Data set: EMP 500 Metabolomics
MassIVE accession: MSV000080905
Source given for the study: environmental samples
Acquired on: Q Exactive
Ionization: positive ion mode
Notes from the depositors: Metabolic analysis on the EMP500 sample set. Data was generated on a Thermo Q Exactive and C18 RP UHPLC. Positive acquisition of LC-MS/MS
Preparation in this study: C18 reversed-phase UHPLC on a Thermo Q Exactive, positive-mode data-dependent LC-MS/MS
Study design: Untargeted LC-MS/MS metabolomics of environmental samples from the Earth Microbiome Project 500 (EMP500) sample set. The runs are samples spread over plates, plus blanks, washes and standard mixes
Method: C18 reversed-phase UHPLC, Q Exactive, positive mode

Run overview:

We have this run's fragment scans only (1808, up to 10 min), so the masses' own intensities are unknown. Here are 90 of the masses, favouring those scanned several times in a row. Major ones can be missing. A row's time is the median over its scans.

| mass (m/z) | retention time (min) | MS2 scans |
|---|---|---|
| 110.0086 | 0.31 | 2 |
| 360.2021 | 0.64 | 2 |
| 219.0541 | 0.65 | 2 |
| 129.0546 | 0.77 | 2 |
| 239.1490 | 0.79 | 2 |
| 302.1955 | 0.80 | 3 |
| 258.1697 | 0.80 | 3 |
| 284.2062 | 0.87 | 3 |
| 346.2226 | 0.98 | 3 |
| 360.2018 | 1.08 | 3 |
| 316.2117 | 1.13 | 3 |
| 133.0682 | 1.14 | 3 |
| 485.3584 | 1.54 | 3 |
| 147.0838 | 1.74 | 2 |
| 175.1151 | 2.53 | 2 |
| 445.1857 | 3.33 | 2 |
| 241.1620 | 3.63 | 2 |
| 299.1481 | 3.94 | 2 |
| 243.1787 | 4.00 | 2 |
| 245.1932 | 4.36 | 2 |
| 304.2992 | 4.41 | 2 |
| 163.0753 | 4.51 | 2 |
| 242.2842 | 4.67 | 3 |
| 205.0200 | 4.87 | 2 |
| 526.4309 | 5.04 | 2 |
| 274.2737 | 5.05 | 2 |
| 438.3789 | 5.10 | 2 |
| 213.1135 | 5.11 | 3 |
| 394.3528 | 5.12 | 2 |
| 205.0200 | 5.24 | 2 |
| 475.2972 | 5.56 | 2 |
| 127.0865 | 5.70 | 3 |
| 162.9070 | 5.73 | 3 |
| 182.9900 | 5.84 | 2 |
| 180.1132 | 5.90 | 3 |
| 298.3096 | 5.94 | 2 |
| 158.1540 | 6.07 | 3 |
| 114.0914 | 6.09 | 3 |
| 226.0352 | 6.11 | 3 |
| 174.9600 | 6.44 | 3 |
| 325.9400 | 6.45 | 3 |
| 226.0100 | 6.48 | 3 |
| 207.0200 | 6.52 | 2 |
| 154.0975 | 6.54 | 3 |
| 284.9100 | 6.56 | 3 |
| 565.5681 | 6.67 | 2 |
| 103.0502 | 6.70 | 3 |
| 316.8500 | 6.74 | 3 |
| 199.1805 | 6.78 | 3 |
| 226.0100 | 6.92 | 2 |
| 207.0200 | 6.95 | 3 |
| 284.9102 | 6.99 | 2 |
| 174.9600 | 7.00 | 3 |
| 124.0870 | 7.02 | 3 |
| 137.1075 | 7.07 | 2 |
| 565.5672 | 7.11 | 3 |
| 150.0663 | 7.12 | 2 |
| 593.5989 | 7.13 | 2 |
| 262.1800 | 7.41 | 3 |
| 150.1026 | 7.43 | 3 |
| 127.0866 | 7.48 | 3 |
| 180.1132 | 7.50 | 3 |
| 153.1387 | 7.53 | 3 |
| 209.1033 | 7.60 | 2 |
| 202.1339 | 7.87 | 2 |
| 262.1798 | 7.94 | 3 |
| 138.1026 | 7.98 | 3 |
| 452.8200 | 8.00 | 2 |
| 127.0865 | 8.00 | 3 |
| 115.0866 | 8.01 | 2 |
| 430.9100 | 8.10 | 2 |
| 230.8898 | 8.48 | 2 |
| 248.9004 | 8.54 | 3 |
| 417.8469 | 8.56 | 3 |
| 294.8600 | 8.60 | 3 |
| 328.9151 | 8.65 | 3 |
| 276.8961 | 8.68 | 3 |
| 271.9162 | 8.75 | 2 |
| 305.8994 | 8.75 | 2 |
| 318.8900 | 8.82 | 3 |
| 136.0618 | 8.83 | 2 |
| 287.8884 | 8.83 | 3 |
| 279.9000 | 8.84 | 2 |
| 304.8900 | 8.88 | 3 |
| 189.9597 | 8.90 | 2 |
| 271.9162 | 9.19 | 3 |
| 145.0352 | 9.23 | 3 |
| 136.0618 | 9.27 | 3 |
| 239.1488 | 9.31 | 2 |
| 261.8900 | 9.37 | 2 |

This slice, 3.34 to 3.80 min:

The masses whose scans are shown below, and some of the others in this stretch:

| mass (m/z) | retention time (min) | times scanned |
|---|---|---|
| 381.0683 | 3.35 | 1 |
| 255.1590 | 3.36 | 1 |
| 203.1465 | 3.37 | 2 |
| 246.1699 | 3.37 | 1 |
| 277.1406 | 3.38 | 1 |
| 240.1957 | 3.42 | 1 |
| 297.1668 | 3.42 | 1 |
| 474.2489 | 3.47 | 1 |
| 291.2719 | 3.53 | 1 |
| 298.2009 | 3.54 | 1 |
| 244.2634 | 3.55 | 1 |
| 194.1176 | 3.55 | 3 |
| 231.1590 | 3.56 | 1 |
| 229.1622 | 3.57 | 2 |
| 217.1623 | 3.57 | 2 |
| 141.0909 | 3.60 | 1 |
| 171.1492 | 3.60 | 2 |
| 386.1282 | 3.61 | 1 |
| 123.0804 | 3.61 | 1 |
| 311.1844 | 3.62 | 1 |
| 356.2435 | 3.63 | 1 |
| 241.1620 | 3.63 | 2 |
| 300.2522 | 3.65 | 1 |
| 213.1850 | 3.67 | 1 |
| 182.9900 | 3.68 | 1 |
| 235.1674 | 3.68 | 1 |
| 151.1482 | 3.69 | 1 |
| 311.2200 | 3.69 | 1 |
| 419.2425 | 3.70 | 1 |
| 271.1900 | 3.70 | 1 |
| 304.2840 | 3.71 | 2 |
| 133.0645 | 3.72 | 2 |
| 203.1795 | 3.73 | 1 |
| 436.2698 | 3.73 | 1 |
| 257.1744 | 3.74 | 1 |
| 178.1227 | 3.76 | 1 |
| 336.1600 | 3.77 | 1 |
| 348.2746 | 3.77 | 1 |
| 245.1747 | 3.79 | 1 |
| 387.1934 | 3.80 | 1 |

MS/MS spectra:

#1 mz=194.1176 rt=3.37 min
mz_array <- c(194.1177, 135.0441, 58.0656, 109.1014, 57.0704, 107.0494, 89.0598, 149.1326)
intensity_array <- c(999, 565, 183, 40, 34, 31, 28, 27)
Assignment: Ion C11H16NO2+, likely [M]+ of C11H16NO2; structure open. Confidence 0.80.
Annotated peaks: m/z 194.1177 C11H16NO2+ precursor; m/z 135.0441 C8H7O2+; m/z 109.1014 C8H13+; m/z 107.0494 C7H7O+; m/z 58.0656 C3H8N+; m/z 57.0704 C4H9+
Chance of each structure for C11H16NO2 [M]+: (4-carboxyphenyl)methyl-trimethylazanium, C[N+](C)(C)Cc1ccc(C(=O)O)cc1 (46%); not listed (54%)

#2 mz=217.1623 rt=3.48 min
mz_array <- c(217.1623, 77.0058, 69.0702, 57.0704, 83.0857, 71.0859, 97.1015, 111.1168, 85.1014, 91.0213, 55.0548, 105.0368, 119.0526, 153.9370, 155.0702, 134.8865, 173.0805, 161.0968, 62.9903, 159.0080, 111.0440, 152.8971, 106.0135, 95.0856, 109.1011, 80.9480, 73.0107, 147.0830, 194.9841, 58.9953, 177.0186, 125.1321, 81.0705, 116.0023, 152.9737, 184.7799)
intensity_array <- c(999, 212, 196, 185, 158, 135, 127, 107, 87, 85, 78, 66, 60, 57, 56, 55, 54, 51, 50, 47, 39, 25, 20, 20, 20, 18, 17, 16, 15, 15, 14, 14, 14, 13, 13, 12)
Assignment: Ion C12H25OS+, likely [M+H]+ of C12H24OS; structure open. Confidence 0.92.
Annotated peaks: m/z 217.1623 C12H25OS+ precursor; m/z 147.0830 C7H15OS+; m/z 125.1321 C9H17+; m/z 119.0526 C5H11OS+; m/z 111.1168 C8H15+; m/z 109.1011 C8H13+; m/z 105.0368 C4H9OS+; m/z 97.1015 C7H13+; m/z 95.0856 C7H11+; m/z 91.0213 C3H7OS+; m/z 85.1014 C6H13+; m/z 83.0857 C6H11+; m/z 81.0705 C6H9+; m/z 77.0058 C2H5OS+; m/z 73.0107 C3H5S+; m/z 71.0859 C5H11+; m/z 69.0702 C5H9+; m/z 62.9903 CH3OS+; m/z 58.9953 C2H3S+; m/z 57.0704 C4H9+; m/z 55.0548 C4H7+
Chance of each structure for C12H24OS [M+H]+: CCCCCCCCCCCC=S=O (in silico) (10%); not listed (90%)

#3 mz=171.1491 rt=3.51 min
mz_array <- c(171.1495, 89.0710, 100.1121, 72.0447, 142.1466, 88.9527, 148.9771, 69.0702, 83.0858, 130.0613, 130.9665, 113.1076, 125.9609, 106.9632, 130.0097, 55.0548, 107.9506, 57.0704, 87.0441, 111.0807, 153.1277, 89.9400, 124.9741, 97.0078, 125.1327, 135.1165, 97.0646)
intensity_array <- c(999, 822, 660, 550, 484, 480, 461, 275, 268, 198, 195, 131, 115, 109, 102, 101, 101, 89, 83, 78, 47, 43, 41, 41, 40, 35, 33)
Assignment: Ion C9H19N2O+, likely [M+H]+ of C9H18N2O; structure open. Confidence 0.89.
Annotated peaks: m/z 171.1495 C9H19N2O+ precursor; m/z 113.1076 C6H13N2+; m/z 111.0807 C7H11O+; m/z 100.1121 C6H14N+; m/z 97.0646 C6H9O+; m/z 89.0710 C3H9N2O+; m/z 83.0858 C6H11+; m/z 72.0447 C3H6NO+; m/z 69.0702 C5H9+; m/z 57.0704 C4H9+; m/z 55.0548 C4H7+
Chance of each structure for C9H18N2O [M+H]+: 3-Cyclohexyl-1,1-dimethylurea, CN(C)C(=O)NC1CCCCC1 (32%); 1-Cyclohexyl-3-ethylurea, CCNC(=O)NC1CCCCC1 (4%); not listed (64%)

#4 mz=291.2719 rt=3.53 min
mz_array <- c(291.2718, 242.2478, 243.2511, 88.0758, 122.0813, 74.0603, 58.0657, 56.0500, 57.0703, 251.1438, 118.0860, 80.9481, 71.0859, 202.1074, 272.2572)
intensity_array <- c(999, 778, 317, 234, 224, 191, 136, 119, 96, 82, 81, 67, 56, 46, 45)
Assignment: Best ion formula, uncertain: C16H36NO3+. The selected precursor is its M+1 isotope peak. Confidence 0.79.

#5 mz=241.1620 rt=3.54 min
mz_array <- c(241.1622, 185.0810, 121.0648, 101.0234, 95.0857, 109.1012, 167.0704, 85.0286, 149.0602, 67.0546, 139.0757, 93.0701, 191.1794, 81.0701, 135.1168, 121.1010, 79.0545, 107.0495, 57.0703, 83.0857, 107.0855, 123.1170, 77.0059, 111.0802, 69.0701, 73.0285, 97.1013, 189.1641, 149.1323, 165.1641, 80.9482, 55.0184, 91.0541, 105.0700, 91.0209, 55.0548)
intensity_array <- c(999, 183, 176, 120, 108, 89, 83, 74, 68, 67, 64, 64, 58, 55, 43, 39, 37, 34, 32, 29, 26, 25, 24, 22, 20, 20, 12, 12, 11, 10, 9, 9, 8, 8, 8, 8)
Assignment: Ion C14H25OS+, likely [M+H]+ of C14H24OS; structure open. A better scan would help confirm this. Confidence 0.82.
Annotated peaks: m/z 241.1622 C14H25OS+ precursor; m/z 191.1794 C14H23+; m/z 189.1641 C14H21+; m/z 165.1641 C12H21+; m/z 149.1323 C11H17+; m/z 135.1168 C10H15+; m/z 123.1170 C9H15+; m/z 121.1010 C9H13+; m/z 121.0648 C8H9O+; m/z 111.0802 C7H11O+; m/z 109.1012 C8H13+; m/z 107.0855 C8H11+; m/z 107.0495 C7H7O+; m/z 105.0700 C8H9+; m/z 97.1013 C7H13+; m/z 95.0857 C7H11+; m/z 93.0701 C7H9+; m/z 91.0541 C7H7+; m/z 91.0209 C3H7OS+; m/z 83.0857 C6H11+; m/z 81.0701 C6H9+; m/z 79.0545 C6H7+; m/z 77.0059 C2H5OS+; m/z 69.0701 C5H9+; m/z 67.0546 C5H7+; m/z 57.0703 C4H9+; m/z 55.0548 C4H7+; m/z 55.0184 C3H3O+

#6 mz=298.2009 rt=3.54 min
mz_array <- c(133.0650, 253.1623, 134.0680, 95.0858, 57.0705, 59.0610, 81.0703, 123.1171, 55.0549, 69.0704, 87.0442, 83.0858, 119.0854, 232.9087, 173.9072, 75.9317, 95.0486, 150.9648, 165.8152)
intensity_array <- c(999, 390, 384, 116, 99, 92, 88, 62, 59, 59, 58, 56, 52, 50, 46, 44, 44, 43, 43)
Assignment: Best ion formula, uncertain: C16H28NO4+. Confidence 0.63.
Annotated peaks: m/z 133.0650 C9H9O+; m/z 123.1171 C9H15+; m/z 119.0854 C9H11+; m/z 95.0858 C7H11+; m/z 95.0486 C6H7O+; m/z 87.0442 C4H7O2+; m/z 83.0858 C6H11+; m/z 81.0703 C6H9+; m/z 69.0704 C5H9+; m/z 57.0705 C4H9+; m/z 55.0549 C4H7+

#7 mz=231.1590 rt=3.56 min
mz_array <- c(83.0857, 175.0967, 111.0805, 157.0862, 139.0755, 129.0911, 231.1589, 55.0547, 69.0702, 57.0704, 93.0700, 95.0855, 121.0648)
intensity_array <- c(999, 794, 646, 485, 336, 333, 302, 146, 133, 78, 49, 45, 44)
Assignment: Ion C12H23O4+, likely [M+H]+ of C12H22O4; structure open. Confidence 0.99.
Annotated peaks: m/z 231.1589 C12H23O4+ precursor; m/z 175.0967 C8H15O4+; m/z 157.0862 C8H13O3+; m/z 129.0911 C7H13O2+; m/z 121.0648 C8H9O+; m/z 111.0805 C7H11O+; m/z 95.0855 C7H11+; m/z 93.0700 C7H9+; m/z 83.0857 C6H11+; m/z 69.0702 C5H9+; m/z 57.0704 C4H9+; m/z 55.0547 C4H7+

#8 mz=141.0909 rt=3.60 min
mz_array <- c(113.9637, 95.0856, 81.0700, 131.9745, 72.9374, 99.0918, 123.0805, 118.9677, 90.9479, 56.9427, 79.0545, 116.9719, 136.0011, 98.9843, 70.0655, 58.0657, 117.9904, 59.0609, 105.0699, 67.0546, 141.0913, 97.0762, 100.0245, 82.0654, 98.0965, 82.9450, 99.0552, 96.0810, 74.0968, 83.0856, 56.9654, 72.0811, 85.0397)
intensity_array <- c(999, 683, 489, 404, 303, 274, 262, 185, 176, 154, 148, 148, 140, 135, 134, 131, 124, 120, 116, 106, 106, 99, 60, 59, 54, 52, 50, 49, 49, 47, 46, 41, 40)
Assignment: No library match. No formula scored well. Mass differences fit H2O to 123.0805, 2 H2O to 105.0699, CH2O2 to 95.0856, C2H4O2 to 81.0700. Low-mass fragments fit 123.0805 C8H11O+, 99.0918 C5H11N2+, 99.0552 C4H7N2O+, 97.0762 C5H9N2+, 95.0856 C7H11+, 82.0654 C5H8N+, 81.0700 C6H9+, 79.0545 C6H7+, 70.0655 C4H8N+, 67.0546 C5H7+.

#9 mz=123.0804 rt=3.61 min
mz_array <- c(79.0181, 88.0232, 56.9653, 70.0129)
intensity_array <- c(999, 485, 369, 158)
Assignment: Ion C8H11O+, likely [M+H]+ of C8H10O; structure open. Some main peaks are unassigned, so the spectrum may be mixed.

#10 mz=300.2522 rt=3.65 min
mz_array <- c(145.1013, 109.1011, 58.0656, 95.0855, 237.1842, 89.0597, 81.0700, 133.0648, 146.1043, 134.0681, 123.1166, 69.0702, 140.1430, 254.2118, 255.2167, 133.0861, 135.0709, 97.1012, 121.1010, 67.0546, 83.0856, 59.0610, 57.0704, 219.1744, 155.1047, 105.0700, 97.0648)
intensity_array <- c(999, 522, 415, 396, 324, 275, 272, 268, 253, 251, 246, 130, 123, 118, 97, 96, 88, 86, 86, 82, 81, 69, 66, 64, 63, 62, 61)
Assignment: Best ion formula, uncertain: C17H34NO3+. Confidence 0.77.
Annotated peaks: m/z 254.2118 C15H28NO2+; m/z 237.1842 C15H25O2+; m/z 219.1744 C15H23O+; m/z 145.1013 C11H13+; m/z 133.0648 C9H9O+; m/z 123.1166 C9H15+; m/z 121.1010 C9H13+; m/z 109.1011 C8H13+; m/z 105.0700 C8H9+; m/z 97.1012 C7H13+; m/z 97.0648 C6H9O+; m/z 95.0855 C7H11+; m/z 83.0856 C6H11+; m/z 81.0700 C6H9+; m/z 69.0702 C5H9+; m/z 67.0546 C5H7+; m/z 57.0704 C4H9+

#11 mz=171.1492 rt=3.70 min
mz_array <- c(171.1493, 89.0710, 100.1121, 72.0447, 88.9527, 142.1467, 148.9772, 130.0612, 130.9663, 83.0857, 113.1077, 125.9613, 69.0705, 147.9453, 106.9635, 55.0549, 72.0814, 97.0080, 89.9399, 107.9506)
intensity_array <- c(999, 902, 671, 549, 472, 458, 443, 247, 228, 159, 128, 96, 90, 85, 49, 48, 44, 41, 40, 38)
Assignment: Ion C9H19N2O+, likely [M+H]+ of C9H18N2O; structure open. Confidence 0.90.
Annotated peaks: m/z 171.1493 C9H19N2O+ precursor; m/z 113.1077 C6H13N2+; m/z 100.1121 C6H14N+; m/z 89.0710 C3H9N2O+; m/z 83.0857 C6H11+; m/z 72.0814 C4H10N+; m/z 72.0447 C3H6NO+; m/z 69.0705 C5H9+; m/z 55.0549 C4H7+
Chance of each structure for C9H18N2O [M+H]+: 3-Cyclohexyl-1,1-dimethylurea, CN(C)C(=O)NC1CCCCC1 (33%); 1-Cyclohexyl-3-ethylurea, CCNC(=O)NC1CCCCC1 (4%); not listed (63%)

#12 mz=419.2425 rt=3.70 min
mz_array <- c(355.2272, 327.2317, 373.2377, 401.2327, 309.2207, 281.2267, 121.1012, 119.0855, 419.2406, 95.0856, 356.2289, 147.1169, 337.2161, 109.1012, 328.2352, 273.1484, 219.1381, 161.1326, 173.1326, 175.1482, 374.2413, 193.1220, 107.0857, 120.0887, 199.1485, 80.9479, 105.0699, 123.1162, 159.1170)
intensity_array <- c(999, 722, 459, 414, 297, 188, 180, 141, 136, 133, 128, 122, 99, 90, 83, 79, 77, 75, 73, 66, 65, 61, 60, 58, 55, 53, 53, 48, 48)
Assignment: The ion is C24H35O6+. Confidence 1.00.
Annotated peaks: m/z 419.2406 C24H35O6+ precursor; m/z 401.2327 C24H33O5+; m/z 373.2377 C23H33O4+; m/z 355.2272 C23H31O3+; m/z 337.2161 C23H29O2+; m/z 327.2317 C22H31O2+; m/z 309.2207 C22H29O+; m/z 281.2267 C21H29+; m/z 273.1484 C17H21O3+; m/z 219.1381 C14H19O2+; m/z 199.1485 C15H19+; m/z 193.1220 C12H17O2+; m/z 175.1482 C13H19+; m/z 173.1326 C13H17+; m/z 161.1326 C12H17+; m/z 159.1170 C12H15+; m/z 147.1169 C11H15+; m/z 123.1162 C9H15+; m/z 121.1012 C9H13+; m/z 119.0855 C9H11+; m/z 109.1012 C8H13+; m/z 107.0857 C8H11+; m/z 105.0699 C8H9+; m/z 95.0856 C7H11+

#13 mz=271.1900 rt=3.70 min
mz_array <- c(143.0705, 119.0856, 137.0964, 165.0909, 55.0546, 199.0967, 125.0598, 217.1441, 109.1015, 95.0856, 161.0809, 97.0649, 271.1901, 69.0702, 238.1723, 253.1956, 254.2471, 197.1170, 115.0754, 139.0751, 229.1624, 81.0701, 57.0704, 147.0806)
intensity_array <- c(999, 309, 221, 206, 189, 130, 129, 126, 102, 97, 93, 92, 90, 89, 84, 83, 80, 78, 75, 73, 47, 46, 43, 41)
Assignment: Ion C15H27O4+, likely [M+H]+ of C15H26O4; structure open. Confidence 0.81.
Annotated peaks: m/z 271.1901 C15H27O4+ precursor; m/z 217.1441 C11H21O4+; m/z 199.0967 C10H15O4+; m/z 197.1170 C11H17O3+; m/z 161.0809 C7H13O4+; m/z 147.0806 C10H11O+; m/z 143.0705 C7H11O3+; m/z 139.0751 C8H11O2+; m/z 137.0964 C9H13O+; m/z 125.0598 C7H9O2+; m/z 119.0856 C9H11+; m/z 115.0754 C6H11O2+; m/z 109.1015 C8H13+; m/z 97.0649 C6H9O+; m/z 95.0856 C7H11+; m/z 81.0701 C6H9+; m/z 69.0702 C5H9+; m/z 57.0704 C4H9+; m/z 55.0546 C4H7+

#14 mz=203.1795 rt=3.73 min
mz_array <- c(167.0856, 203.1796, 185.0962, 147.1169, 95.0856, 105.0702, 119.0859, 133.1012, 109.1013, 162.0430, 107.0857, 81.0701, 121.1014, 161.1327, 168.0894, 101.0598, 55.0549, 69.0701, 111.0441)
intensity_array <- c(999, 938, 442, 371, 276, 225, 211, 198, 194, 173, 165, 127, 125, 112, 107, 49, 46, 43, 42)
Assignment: The ion is C15H23+. Confidence 0.98.
Annotated peaks: m/z 203.1796 C15H23+ precursor; m/z 161.1327 C12H17+; m/z 147.1169 C11H15+; m/z 133.1012 C10H13+; m/z 121.1014 C9H13+; m/z 119.0859 C9H11+; m/z 109.1013 C8H13+; m/z 107.0857 C8H11+; m/z 105.0702 C8H9+; m/z 95.0856 C7H11+; m/z 81.0701 C6H9+; m/z 69.0701 C5H9+; m/z 55.0549 C4H7+
Chance of each structure for C15H24O [M+H-H2O]+: C=C1CCC(C(C)C)=CC2C1CCC2(C)O (14%); not listed (86%)

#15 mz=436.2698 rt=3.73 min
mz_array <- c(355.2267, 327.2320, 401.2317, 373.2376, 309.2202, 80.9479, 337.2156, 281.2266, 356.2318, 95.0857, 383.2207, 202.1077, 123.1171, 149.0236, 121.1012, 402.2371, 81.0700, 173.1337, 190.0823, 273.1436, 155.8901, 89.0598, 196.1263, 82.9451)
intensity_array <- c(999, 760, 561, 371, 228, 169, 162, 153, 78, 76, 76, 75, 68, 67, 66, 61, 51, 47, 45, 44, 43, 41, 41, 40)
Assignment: Ion C24H38NO6+, likely [M+NH4]+ of C24H34O6; structure open. Confidence 0.95.
Annotated peaks: m/z 401.2317 C24H33O5+; m/z 383.2207 C24H31O4+; m/z 373.2376 C23H33O4+; m/z 355.2267 C23H31O3+; m/z 337.2156 C23H29O2+; m/z 327.2320 C22H31O2+; m/z 309.2202 C22H29O+; m/z 281.2266 C21H29+; m/z 202.1077 C9H16NO4+; m/z 149.0236 C8H5O3+; m/z 123.1171 C9H15+; m/z 121.1012 C9H13+; m/z 95.0857 C7H11+; m/z 81.0700 C6H9+
Chance of each structure for C24H34O6 [M+NH4]+: CC(C)C1=CC23CCC4C(C)(C(=O)O)CCCC4(C)C2CC1C(C(=O)O)C3C(=O)O (36%); CC(C)C1=CC23CCC4C(C)(C(=O)O)CCCC4(C)C2CC1C(OC=O)C3C(=O)O (6%); CC(C)C12C=C3C(CC4C(C)(C(=O)O)CCCC4(C)C3CC1)C(C(=O)O)C2C(=O)O (4%); not listed (54%)

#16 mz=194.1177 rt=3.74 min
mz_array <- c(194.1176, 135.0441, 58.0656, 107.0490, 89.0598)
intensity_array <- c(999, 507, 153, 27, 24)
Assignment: Ion C11H16NO2+, likely [M]+ of C11H16NO2; structure open. Confidence 0.88.
Annotated peaks: m/z 194.1176 C11H16NO2+ precursor; m/z 135.0441 C8H7O2+; m/z 107.0490 C7H7O+; m/z 58.0656 C3H8N+
Chance of each structure for C11H16NO2 [M]+: (4-carboxyphenyl)methyl-trimethylazanium, C[N+](C)(C)Cc1ccc(C(=O)O)cc1 (57%); (3-carboxyphenyl)methyl-trimethylazanium, C[N+](C)(C)Cc1cccc(C(=O)O)c1 (6%); not listed (37%)

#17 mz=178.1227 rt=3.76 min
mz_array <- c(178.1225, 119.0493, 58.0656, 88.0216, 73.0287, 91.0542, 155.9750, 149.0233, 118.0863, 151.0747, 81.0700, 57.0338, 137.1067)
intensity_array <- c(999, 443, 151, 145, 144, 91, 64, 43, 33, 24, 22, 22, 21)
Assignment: The ion is C11H16NO+. Confidence 1.00.
Annotated peaks: m/z 178.1225 C11H16NO+ precursor; m/z 119.0493 C8H7O+; m/z 91.0542 C7H7+; m/z 81.0700 C6H9+; m/z 58.0656 C3H8N+; m/z 57.0338 C3H5O+
Chance of each structure for C11H16NO [M]+: trimethyl(phenacyl)azanium, C[N+](C)(C)CC(=O)c1ccccc1 (40%); (2-formylphenyl)methyl-trimethylazanium, C[N+](C)(C)Cc1ccccc1C=O (14%); (3-formylphenyl)methyl-trimethylazanium, C[N+](C)(C)Cc1cccc(C=O)c1 (10%); (4-formylphenyl)methyl-trimethylazanium, C[N+](C)(C)Cc1ccc(C=O)cc1 (3%); not listed (33%)

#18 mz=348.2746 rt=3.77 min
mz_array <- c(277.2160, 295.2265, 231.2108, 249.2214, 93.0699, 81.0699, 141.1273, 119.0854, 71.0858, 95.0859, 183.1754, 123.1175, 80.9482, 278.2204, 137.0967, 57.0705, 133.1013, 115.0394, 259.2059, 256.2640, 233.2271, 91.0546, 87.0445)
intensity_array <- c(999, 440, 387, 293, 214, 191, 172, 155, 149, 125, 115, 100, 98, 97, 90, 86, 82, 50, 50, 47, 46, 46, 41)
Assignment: A weak lead: FA 18:1;O3, C18H34O5, [M+NH4]+. Confidence 0.50.
Annotated peaks: m/z 295.2265 C18H31O3+; m/z 277.2160 C18H29O2+; m/z 259.2059 C18H27O+; m/z 256.2640 C16H34NO+; m/z 249.2214 C17H29O+; m/z 233.2271 C17H29+; m/z 231.2108 C17H27+; m/z 183.1754 C12H23O+; m/z 141.1273 C9H17O+; m/z 137.0967 C9H13O+; m/z 133.1013 C10H13+; m/z 123.1175 C9H15+; m/z 119.0854 C9H11+; m/z 115.0394 C5H7O3+; m/z 95.0859 C7H11+; m/z 93.0699 C7H9+; m/z 91.0546 C7H7+; m/z 87.0445 C4H7O2+; m/z 81.0699 C6H9+; m/z 71.0858 C5H11+; m/z 57.0705 C4H9+

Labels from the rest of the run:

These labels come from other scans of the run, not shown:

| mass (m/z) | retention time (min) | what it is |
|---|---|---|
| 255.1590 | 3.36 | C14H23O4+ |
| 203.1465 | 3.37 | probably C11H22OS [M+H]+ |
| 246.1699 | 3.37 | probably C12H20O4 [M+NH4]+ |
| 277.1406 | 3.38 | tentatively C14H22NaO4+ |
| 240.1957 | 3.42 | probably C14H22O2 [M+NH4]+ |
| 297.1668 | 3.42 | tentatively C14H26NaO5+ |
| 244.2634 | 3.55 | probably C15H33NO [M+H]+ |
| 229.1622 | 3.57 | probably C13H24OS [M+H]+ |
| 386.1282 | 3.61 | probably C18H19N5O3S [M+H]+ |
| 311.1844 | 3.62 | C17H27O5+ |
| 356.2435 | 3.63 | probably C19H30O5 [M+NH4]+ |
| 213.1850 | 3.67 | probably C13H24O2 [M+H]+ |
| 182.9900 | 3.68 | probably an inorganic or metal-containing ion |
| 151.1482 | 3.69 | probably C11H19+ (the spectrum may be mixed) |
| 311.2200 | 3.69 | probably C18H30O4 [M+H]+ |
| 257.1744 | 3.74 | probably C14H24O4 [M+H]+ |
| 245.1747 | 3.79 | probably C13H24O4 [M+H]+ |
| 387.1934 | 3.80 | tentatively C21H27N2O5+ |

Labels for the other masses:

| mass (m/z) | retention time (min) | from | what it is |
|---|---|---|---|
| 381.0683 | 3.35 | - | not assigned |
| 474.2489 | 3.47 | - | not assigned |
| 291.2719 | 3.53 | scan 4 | perhaps an isotope peak of C16H36NO3+ |
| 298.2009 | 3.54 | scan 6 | tentatively C16H28NO4+ |
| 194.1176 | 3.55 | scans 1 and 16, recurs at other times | probably C11H16NO2 [M]+ (perhaps background, or a peak's tail) |
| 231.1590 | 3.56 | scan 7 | probably C12H22O4 [M+H]+ |
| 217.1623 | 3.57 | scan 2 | probably C12H24OS [M+H]+ |
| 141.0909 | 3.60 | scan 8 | not assigned |
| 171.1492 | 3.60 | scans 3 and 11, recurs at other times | probably C9H18N2O [M+H]+ (perhaps background, or a peak's tail) |
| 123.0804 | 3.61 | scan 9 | probably C8H10O [M+H]+ (the spectrum may be mixed) |
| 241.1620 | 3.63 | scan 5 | probably C14H24OS [M+H]+ |
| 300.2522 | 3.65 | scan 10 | tentatively C17H34NO3+ |
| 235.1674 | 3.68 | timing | probably [M+Na]+ of the molecule that gives 213.1850 (C13H24O2) |
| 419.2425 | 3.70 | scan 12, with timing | probably [M+H]+ of the molecule that gives 436.2698 (C24H34O6) |
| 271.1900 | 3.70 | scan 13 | probably C15H26O4 [M+H]+ |
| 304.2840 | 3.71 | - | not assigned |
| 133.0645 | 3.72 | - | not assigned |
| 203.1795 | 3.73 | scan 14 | C15H23+ |
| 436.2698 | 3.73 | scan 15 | probably C24H34O6 [M+NH4]+ |
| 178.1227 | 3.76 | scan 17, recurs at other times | C11H16NO+ (perhaps background, or a peak's tail) |
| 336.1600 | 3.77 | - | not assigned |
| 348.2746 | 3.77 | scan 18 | tentatively FA 18:1;O3, C18H34O5 [M+NH4]+ |

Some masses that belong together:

- At 3.67 min, 2 masses probably come from one molecule, C13H24O2: 213.1850 [M+H]+ and 235.1674 [M+Na]+.
- At 3.73 min, 2 masses probably come from one molecule, C24H34O6: 436.2698 [M+NH4]+ and 419.2425 [M+H]+.